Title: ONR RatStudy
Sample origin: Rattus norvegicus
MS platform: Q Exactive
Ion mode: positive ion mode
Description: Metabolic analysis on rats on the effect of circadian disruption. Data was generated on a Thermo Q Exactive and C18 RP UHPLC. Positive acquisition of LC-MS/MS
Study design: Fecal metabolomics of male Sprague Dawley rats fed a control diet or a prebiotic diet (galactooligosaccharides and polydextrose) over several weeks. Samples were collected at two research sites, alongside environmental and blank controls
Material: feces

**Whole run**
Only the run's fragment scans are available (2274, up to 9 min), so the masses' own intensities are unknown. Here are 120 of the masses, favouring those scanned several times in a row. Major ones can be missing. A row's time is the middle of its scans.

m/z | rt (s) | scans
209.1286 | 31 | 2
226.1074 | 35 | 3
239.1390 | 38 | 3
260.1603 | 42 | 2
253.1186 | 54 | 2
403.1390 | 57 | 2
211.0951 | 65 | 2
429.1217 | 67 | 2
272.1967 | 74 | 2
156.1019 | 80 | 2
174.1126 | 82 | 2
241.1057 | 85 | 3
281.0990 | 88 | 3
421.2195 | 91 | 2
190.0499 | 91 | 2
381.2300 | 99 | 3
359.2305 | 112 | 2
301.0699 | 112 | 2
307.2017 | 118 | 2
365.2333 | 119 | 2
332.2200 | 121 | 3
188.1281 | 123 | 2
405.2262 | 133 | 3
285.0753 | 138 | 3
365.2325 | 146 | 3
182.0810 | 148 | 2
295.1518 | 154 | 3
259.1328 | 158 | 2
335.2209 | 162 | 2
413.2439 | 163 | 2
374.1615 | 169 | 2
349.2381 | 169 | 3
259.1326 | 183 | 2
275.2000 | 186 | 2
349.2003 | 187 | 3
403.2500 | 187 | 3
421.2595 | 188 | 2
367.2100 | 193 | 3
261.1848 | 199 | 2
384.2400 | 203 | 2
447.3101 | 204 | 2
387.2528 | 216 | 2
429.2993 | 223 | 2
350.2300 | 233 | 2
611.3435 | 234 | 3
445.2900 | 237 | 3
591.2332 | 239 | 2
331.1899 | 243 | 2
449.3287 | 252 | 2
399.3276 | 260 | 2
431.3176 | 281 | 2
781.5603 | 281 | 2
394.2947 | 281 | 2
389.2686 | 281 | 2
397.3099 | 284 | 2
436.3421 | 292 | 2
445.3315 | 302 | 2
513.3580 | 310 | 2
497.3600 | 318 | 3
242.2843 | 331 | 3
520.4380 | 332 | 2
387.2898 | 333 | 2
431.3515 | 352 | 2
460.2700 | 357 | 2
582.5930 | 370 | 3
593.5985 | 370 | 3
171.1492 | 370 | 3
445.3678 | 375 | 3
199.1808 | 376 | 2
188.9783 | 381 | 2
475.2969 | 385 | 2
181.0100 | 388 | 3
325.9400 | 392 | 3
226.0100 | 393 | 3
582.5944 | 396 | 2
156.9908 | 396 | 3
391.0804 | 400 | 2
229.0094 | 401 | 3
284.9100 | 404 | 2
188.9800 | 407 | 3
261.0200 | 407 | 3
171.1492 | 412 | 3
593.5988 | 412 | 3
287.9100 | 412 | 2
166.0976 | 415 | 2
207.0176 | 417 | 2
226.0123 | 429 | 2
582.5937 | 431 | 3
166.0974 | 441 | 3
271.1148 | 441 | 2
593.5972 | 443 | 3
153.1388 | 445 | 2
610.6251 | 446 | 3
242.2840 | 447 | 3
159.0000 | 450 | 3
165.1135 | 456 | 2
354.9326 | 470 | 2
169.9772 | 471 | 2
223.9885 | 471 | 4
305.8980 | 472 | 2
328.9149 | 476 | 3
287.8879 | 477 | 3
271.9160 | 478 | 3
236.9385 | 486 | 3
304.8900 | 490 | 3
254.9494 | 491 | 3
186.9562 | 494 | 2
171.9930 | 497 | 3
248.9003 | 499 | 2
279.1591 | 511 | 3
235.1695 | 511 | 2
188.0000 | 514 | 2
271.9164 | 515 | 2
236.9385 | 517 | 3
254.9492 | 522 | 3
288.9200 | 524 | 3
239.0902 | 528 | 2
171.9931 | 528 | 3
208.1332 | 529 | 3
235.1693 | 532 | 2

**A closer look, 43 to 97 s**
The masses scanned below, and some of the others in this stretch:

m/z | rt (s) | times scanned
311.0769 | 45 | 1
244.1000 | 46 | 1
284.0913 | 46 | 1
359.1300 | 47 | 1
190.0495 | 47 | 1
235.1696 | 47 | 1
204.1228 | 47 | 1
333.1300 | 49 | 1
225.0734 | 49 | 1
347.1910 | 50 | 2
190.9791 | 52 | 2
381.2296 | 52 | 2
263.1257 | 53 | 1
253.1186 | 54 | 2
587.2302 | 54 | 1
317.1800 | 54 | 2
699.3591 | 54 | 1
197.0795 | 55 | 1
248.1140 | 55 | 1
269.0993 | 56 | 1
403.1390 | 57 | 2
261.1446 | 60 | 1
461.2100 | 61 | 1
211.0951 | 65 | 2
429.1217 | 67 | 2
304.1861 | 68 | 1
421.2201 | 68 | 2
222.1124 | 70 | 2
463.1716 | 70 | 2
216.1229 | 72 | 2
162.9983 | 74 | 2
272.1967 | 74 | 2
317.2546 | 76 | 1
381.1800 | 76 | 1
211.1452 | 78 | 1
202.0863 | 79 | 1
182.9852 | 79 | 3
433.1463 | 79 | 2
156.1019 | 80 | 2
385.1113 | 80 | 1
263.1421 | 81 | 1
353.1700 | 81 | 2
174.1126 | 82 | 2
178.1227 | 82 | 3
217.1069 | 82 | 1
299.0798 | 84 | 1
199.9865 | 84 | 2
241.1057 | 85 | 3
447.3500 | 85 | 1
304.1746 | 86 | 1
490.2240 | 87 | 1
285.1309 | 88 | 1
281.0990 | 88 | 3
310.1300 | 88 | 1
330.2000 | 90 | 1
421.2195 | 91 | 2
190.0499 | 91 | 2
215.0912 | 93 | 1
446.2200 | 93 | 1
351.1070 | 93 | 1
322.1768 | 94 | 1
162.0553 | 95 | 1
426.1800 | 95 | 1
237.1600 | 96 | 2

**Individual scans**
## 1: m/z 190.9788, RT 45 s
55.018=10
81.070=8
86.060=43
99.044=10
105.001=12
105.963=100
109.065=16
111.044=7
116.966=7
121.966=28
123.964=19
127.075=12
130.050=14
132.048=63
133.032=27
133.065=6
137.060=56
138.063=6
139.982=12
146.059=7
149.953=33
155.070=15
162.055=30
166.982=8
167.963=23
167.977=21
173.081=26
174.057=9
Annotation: Likely inorganic or metal-containing ion. A better scan would help confirm this.

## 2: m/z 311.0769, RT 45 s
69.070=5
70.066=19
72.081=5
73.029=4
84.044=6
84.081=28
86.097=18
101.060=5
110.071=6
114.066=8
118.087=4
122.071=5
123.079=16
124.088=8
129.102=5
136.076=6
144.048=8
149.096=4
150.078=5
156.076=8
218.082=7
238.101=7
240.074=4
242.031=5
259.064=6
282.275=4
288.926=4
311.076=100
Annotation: Low-mass fragments fit 156.076 C6H10N3O2+, 118.087 C5H12NO2+, 114.066 C4H8N3O+, 86.097 C5H12N+, 84.081 C5H10N+, 84.044 C4H6NO+, 73.029 C3H5O2+, 72.081 C4H10N+, 70.066 C4H8N+, 69.070 C5H9+. Possible markers: 86.097 (leucine or isoleucine immonium), 84.081 (lysine or pipecolate immonium), 84.044 (glutamate or glutamine fragment).

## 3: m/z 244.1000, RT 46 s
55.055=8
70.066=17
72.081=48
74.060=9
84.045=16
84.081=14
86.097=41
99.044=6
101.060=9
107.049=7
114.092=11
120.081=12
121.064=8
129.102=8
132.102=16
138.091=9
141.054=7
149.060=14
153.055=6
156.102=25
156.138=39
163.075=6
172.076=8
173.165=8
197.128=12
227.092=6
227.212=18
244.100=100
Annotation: Formula candidates: C11H18NO3S+, score 0.56. Top candidate: [M+H]+ of C11H17NO3S. If C11H18NO3S+: assigned ions: 172.076 C11H10NO+, 163.075 C10H11O2+, 156.138 C9H18NO+, 156.102 C8H14NO2+, 153.055 C8H9O3+, 149.060 C9H9O2+, 141.054 C7H9O3+, 138.091 C8H12NO+, 132.102 C6H14NO2+, 121.064 C8H9O+, 120.081 C8H10N+, 114.092 C6H12NO+, 107.049 C7H7O+, 101.060 C5H9O2+, 99.044 C5H7O2+, 86.097 C5H12N+, 84.081 C5H10N+, 84.045 C4H6NO+, 74.060 C3H8NO+, 72.081 C4H10N+, 70.066 C4H8N+, 55.055 C4H7+.

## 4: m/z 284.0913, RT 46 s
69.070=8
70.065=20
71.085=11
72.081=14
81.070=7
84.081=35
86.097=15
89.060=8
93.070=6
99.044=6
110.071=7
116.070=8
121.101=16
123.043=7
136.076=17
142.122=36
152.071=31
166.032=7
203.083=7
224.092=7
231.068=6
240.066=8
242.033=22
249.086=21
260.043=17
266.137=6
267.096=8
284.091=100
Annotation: Low-mass fragments fit 116.070 C5H10NO2+, 110.071 C5H8N3+, 93.070 C7H9+, 89.060 C4H9O2+, 86.097 C5H12N+, 84.081 C5H10N+, 81.070 C6H9+, 72.081 C4H10N+, 71.085 C5H11+, 70.065 C4H8N+, 69.070 C5H9+. Possible markers: 110.071 (histidine immonium), 89.060 (polyethylene glycol unit), 86.097 (leucine or isoleucine immonium).

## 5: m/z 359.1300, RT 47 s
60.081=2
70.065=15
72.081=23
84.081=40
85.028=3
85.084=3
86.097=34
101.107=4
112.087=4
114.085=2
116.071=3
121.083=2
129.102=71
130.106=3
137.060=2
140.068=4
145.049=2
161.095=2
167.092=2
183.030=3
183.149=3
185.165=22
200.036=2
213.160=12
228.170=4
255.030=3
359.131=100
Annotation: Low-mass fragments fit 86.097 C5H12N+, 84.081 C5H10N+, 72.081 C4H10N+, 70.065 C4H8N+. Possible markers: 86.097 (leucine or isoleucine immonium), 84.081 (lysine or pipecolate immonium), 70.065 (proline immonium).

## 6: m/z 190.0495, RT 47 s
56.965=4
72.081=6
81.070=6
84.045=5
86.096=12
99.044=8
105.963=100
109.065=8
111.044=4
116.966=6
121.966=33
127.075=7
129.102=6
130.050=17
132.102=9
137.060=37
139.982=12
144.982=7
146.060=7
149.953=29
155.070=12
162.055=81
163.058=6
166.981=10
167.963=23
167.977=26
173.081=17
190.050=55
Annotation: Ion formula C10H8NO3+; adduct and structure open. A better scan would help confirm this. Much of the strong signal is not assigned to this ion.

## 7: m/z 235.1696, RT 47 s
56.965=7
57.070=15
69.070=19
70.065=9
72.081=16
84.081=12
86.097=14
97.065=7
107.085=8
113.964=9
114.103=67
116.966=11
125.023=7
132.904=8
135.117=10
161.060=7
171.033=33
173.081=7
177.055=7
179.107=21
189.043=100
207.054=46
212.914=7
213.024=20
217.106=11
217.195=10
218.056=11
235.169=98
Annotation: Precursor loses C4H8 to 179.107. Low-mass fragments fit 135.117 C10H15+, 107.085 C8H11+, 86.097 C5H12N+, 84.081 C5H10N+, 72.081 C4H10N+, 70.065 C4H8N+, 69.070 C5H9+, 57.070 C4H9+.

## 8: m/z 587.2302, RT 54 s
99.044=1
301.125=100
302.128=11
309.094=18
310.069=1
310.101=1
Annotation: Formula candidates: C22H39N2O16+, score 0.12.

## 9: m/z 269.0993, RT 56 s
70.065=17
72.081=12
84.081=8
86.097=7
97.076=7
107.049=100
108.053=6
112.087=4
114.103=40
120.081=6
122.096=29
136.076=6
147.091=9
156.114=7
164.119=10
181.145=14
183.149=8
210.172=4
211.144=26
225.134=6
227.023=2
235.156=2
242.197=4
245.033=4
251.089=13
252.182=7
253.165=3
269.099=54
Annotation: Formula candidates: C9H13N6O4+, score 0.15. Precursor loses H2O to 251.089. Low-mass fragments fit 147.091 C9H11N2+, 122.096 C8H12N+, 120.081 C8H10N+, 97.076 C5H9N2+, 86.097 C5H12N+, 84.081 C5H10N+, 72.081 C4H10N+, 70.065 C4H8N+. Possible markers: 70.065 (proline immonium).

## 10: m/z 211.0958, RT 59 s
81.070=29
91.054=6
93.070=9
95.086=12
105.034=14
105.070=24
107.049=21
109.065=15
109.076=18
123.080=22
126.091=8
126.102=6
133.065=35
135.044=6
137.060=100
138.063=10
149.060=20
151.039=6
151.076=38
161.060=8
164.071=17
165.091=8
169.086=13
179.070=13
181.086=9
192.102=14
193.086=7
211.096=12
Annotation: Ion formula C11H15O4+; adduct and structure open.
Annotated peaks: 81.070 = C6H9+ | 91.054 = C7H7+ | 93.070 = C7H9+ | 95.086 = C7H11+ | 105.034 = C7H5O+ | 105.070 = C8H9+ | 107.049 = C7H7O+ | 109.065 = C7H9O+ | 123.080 = C8H11O+ | 133.065 = C9H9O+ | 135.044 = C8H7O2+ | 137.060 = C8H9O2+ | 149.060 = C9H9O2+ | 151.039 = C8H7O3+ | 151.076 = C9H11O2+ | 161.060 = C10H9O2+ | 165.091 = C10H13O2+ | 169.086 = C9H13O3+ | 179.070 = C10H11O3+ | 181.086 = C10H13O3+ | 193.086 = C11H13O3+ | 211.096 = C11H15O4+ (precursor)

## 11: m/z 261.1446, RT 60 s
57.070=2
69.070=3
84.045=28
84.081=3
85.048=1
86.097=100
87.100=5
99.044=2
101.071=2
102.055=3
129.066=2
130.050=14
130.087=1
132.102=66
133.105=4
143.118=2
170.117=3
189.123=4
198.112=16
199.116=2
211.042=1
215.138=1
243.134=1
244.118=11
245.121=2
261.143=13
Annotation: Putatively gamma-Glutamylleucine (C11H20N2O5, [M+H]+): CC(C)CC(N=C(O)CCC(N)C(=O)O)C(=O)O Regioisomers cannot be ruled out by MS2. Belongs to Carboxylic acids and derivatives.
Annotated peaks: 84.045 = C4H6NO+ | 86.097 = C5H12N+ | 102.055 = C4H8NO2+ | 130.050 = C5H8NO3+ | 132.102 = C6H14NO2+ | 170.117 = C9H16NO2+ | 198.112 = C10H16NO3+ | 243.134 = C11H19N2O4+ | 244.118 = C11H18NO5+ | 261.143 = C11H21N2O5+ (precursor)

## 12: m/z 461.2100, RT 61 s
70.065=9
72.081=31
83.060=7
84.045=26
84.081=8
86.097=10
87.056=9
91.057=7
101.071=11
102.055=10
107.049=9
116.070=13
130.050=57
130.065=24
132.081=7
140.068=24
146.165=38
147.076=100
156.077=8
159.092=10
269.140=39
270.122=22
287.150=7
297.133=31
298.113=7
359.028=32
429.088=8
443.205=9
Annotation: Low-mass fragments fit 147.076 C5H11N2O3+, 146.165 C7H20N3+, 132.081 C9H10N+, 130.065 C9H8N+, 130.050 C5H8NO3+, 116.070 C5H10NO2+, 102.055 C4H8NO2+, 101.071 C4H9N2O+, 87.056 C3H7N2O+, 86.097 C5H12N+, 84.081 C5H10N+, 84.045 C4H6NO+, 83.060 C4H7N2+, 72.081 C4H10N+, 70.065 C4H8N+. Possible markers: 130.065 (indole methylene), 84.045 (glutamate or glutamine fragment).

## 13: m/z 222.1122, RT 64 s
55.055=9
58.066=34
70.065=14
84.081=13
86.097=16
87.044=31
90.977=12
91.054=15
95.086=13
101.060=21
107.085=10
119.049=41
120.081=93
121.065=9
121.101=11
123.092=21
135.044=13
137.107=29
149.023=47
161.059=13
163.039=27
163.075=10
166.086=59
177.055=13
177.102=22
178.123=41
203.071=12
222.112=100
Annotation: Ion formula C12H16NO3+; adduct and structure open.
Annotated peaks: 55.055 = C4H7+ | 58.066 = C3H8N+ | 70.065 = C4H8N+ | 84.081 = C5H10N+ | 86.097 = C5H12N+ | 87.044 = C4H7O2+ | 91.054 = C7H7+ | 95.086 = C7H11+ | 101.060 = C5H9O2+ | 107.085 = C8H11+ | 119.049 = C8H7O+ | 120.081 = C8H10N+ | 121.065 = C8H9O+ | 135.044 = C8H7O2+ | 149.023 = C8H5O3+ | 161.059 = C10H9O2+ | 163.039 = C9H7O3+ | 163.075 = C10H11O2+ | 166.086 = C9H12NO2+ | 177.055 = C10H9O3+ | 178.123 = C11H16NO+ | 222.112 = C12H16NO3+ (precursor)

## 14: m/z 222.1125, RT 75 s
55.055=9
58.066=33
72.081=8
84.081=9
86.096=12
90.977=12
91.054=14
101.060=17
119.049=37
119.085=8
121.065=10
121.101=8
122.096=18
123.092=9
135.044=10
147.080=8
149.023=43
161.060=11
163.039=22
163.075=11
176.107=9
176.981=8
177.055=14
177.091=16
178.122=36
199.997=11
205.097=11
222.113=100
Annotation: Ion C12H16NO3+, likely [M+H]+ of C12H15NO3; structure open.
Annotated peaks: 55.055 = C4H7+ | 58.066 = C3H8N+ | 72.081 = C4H10N+ | 84.081 = C5H10N+ | 86.096 = C5H12N+ | 91.054 = C7H7+ | 101.060 = C5H9O2+ | 119.049 = C8H7O+ | 119.085 = C9H11+ | 121.065 = C8H9O+ | 122.096 = C8H12N+ | 135.044 = C8H7O2+ | 147.080 = C10H11O+ | 149.023 = C8H5O3+ | 161.060 = C10H9O2+ | 163.039 = C9H7O3+ | 163.075 = C10H11O2+ | 176.107 = C11H14NO+ | 177.055 = C10H9O3+ | 177.091 = C11H13O2+ | 178.122 = C11H16NO+ | 222.113 = C12H16NO3+ (precursor)

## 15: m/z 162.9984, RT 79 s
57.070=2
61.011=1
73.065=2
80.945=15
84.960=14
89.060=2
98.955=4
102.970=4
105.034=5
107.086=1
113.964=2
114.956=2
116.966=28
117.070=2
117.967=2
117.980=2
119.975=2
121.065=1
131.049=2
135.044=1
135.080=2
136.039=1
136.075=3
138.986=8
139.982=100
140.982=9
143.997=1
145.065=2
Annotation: Likely inorganic or metal-containing ion.

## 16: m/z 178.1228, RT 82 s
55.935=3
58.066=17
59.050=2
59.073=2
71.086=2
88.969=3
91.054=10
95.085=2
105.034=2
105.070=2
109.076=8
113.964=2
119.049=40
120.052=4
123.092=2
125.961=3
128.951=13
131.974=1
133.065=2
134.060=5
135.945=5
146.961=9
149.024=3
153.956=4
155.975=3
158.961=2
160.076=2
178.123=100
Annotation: [M]+ of C11H16NO; best candidate, uncertain: trimethyl(phenacyl)azanium, C[N+](C)(C)CC(=O)c1ccccc1.
Annotated peaks: 58.066 = C3H8N+ | 59.050 = C3H7O+ | 71.086 = C5H11+ | 91.054 = C7H7+ | 95.085 = C7H11+ | 105.070 = C8H9+ | 119.049 = C8H7O+ | 133.065 = C9H9O+ | 134.060 = C8H8NO+ | 178.123 = C11H16NO+ (precursor)
Possible structures for C11H16NO [M]+ (probability): trimethyl(phenacyl)azanium, C[N+](C)(C)CC(=O)c1ccccc1 (0.60) | not listed (0.40)

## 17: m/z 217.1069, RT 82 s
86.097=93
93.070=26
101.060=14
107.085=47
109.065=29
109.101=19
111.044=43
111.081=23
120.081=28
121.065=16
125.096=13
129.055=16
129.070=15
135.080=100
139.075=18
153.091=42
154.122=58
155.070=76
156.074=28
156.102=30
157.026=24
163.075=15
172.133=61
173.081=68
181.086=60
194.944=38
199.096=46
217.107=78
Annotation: Precursor loses H2O to 199.096, 2 H2O to 181.086, 3 H2O to 163.075, CH2O2 + H2O to 153.091. Low-mass fragments fit 129.055 C6H9O3+, 120.081 C8H10N+, 109.101 C8H13+, 107.085 C8H11+, 93.070 C7H9+, 86.097 C5H12N+. Possible markers: 120.081 (phenylalanine immonium), 86.097 (leucine or isoleucine immonium).

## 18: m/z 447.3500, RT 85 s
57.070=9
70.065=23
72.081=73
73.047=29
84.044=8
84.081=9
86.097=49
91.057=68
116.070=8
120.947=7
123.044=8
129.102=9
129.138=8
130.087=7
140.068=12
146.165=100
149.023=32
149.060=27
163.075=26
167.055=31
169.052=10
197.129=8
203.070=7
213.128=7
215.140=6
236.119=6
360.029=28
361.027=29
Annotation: Low-mass fragments fit 146.165 C7H20N3+, 130.087 C6H12NO2+, 129.138 C7H17N2+, 116.070 C5H10NO2+, 86.097 C5H12N+, 84.081 C5H10N+, 84.044 C4H6NO+, 72.081 C4H10N+, 70.065 C4H8N+, 57.070 C4H9+. Possible markers: 86.097 (leucine or isoleucine immonium), 70.065 (proline immonium).

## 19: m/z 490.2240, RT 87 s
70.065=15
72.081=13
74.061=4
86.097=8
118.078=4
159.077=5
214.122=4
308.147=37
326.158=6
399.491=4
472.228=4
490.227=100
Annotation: Low-mass fragments fit 86.097 C5H12N+, 74.061 C3H8NO+, 72.081 C4H10N+, 70.065 C4H8N+. Possible markers: 86.097 (leucine or isoleucine immonium), 70.065 (proline immonium).

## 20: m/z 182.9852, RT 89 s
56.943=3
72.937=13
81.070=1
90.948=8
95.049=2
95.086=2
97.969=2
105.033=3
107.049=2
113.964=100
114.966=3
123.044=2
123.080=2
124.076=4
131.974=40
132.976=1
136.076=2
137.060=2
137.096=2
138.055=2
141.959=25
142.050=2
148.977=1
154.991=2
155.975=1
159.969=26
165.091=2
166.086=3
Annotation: Likely inorganic or metal-containing ion.

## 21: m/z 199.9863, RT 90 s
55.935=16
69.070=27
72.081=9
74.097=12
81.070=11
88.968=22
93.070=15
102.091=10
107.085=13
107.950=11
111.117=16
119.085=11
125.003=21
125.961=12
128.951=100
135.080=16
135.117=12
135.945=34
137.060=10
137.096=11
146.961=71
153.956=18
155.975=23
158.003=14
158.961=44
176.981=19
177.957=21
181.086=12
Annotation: Likely inorganic or metal-containing ion.

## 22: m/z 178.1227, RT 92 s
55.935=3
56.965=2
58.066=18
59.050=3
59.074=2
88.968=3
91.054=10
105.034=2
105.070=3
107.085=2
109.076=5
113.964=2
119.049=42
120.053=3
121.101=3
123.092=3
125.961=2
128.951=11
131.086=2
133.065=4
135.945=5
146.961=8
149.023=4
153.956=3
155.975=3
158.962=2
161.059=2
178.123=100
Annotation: [M]+ of C11H16NO; best candidate, uncertain: trimethyl(phenacyl)azanium, C[N+](C)(C)CC(=O)c1ccccc1.
Annotated peaks: 58.066 = C3H8N+ | 59.050 = C3H7O+ | 91.054 = C7H7+ | 105.070 = C8H9+ | 107.085 = C8H11+ | 119.049 = C8H7O+ | 133.065 = C9H9O+ | 178.123 = C11H16NO+ (precursor)
Possible structures for C11H16NO [M]+ (probability): trimethyl(phenacyl)azanium, C[N+](C)(C)CC(=O)c1ccccc1 (0.60) | not listed (0.40)

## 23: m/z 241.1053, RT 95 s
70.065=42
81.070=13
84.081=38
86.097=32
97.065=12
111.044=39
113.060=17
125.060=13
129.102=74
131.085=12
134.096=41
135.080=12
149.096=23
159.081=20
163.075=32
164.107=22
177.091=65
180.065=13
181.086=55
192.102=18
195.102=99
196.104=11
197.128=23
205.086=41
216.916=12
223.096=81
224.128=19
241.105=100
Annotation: Low-mass fragments fit 164.107 C10H14NO+, 134.096 C9H12N+, 131.085 C10H11+, 86.097 C5H12N+, 84.081 C5H10N+, 81.070 C6H9+, 70.065 C4H8N+. Possible markers: 86.097 (leucine or isoleucine immonium), 84.081 (lysine or pipecolate immonium), 70.065 (proline immonium).

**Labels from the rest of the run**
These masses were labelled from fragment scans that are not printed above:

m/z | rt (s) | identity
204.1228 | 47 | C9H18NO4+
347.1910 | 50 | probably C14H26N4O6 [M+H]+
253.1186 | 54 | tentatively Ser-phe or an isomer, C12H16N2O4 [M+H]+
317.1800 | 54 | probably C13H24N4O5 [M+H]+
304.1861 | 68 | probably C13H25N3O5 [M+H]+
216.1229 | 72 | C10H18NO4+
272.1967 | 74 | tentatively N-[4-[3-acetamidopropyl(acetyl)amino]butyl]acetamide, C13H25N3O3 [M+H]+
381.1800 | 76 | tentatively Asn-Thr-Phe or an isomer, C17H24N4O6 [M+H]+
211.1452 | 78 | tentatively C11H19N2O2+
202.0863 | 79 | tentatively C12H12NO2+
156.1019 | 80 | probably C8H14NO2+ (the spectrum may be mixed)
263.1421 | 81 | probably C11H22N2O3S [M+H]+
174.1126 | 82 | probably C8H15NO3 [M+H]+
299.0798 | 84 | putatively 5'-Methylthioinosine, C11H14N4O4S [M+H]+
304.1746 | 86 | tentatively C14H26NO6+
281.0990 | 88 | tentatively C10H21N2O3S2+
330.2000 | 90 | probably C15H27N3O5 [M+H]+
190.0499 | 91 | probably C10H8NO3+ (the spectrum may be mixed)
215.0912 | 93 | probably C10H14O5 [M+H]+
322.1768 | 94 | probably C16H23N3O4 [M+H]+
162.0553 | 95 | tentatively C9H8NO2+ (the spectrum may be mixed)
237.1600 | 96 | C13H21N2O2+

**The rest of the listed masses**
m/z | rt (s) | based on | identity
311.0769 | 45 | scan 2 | not assigned
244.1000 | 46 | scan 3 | not assigned
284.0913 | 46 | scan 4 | not assigned
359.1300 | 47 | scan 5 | not assigned
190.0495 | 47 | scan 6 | probably C10H8NO3+ (the spectrum may be mixed)
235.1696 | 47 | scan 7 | not assigned
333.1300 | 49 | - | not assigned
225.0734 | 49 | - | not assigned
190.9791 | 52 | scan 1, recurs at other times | probably an inorganic or metal-containing ion (perhaps background, or a peak's tail)
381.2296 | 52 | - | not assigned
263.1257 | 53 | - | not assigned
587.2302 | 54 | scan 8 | not assigned
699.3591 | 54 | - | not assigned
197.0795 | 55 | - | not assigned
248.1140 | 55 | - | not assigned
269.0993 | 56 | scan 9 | not assigned
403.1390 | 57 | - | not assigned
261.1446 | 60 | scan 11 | putatively gamma-Glutamylleucine or an isomer, C11H20N2O5 [M+H]+
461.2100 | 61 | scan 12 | not assigned
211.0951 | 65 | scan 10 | C11H15O4+
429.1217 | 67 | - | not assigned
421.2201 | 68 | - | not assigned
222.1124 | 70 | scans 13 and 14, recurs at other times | probably C12H15NO3 [M+H]+ (perhaps background, or a peak's tail)
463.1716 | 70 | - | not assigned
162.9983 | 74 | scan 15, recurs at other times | probably an inorganic or metal-containing ion (perhaps background, or a peak's tail)
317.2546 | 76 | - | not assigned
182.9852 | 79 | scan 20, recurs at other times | probably an inorganic or metal-containing ion (perhaps background, or a peak's tail)
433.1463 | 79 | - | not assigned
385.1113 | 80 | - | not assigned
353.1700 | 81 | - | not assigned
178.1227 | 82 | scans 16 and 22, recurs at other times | tentatively trimethyl(phenacyl)azanium, C11H16NO [M]+ (perhaps background, or a peak's tail)
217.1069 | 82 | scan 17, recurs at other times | not assigned (perhaps background, or a peak's tail)
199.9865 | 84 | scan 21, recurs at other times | probably an inorganic or metal-containing ion (perhaps background, or a peak's tail)
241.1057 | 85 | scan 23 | not assigned
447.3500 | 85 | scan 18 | not assigned
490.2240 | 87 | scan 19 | not assigned
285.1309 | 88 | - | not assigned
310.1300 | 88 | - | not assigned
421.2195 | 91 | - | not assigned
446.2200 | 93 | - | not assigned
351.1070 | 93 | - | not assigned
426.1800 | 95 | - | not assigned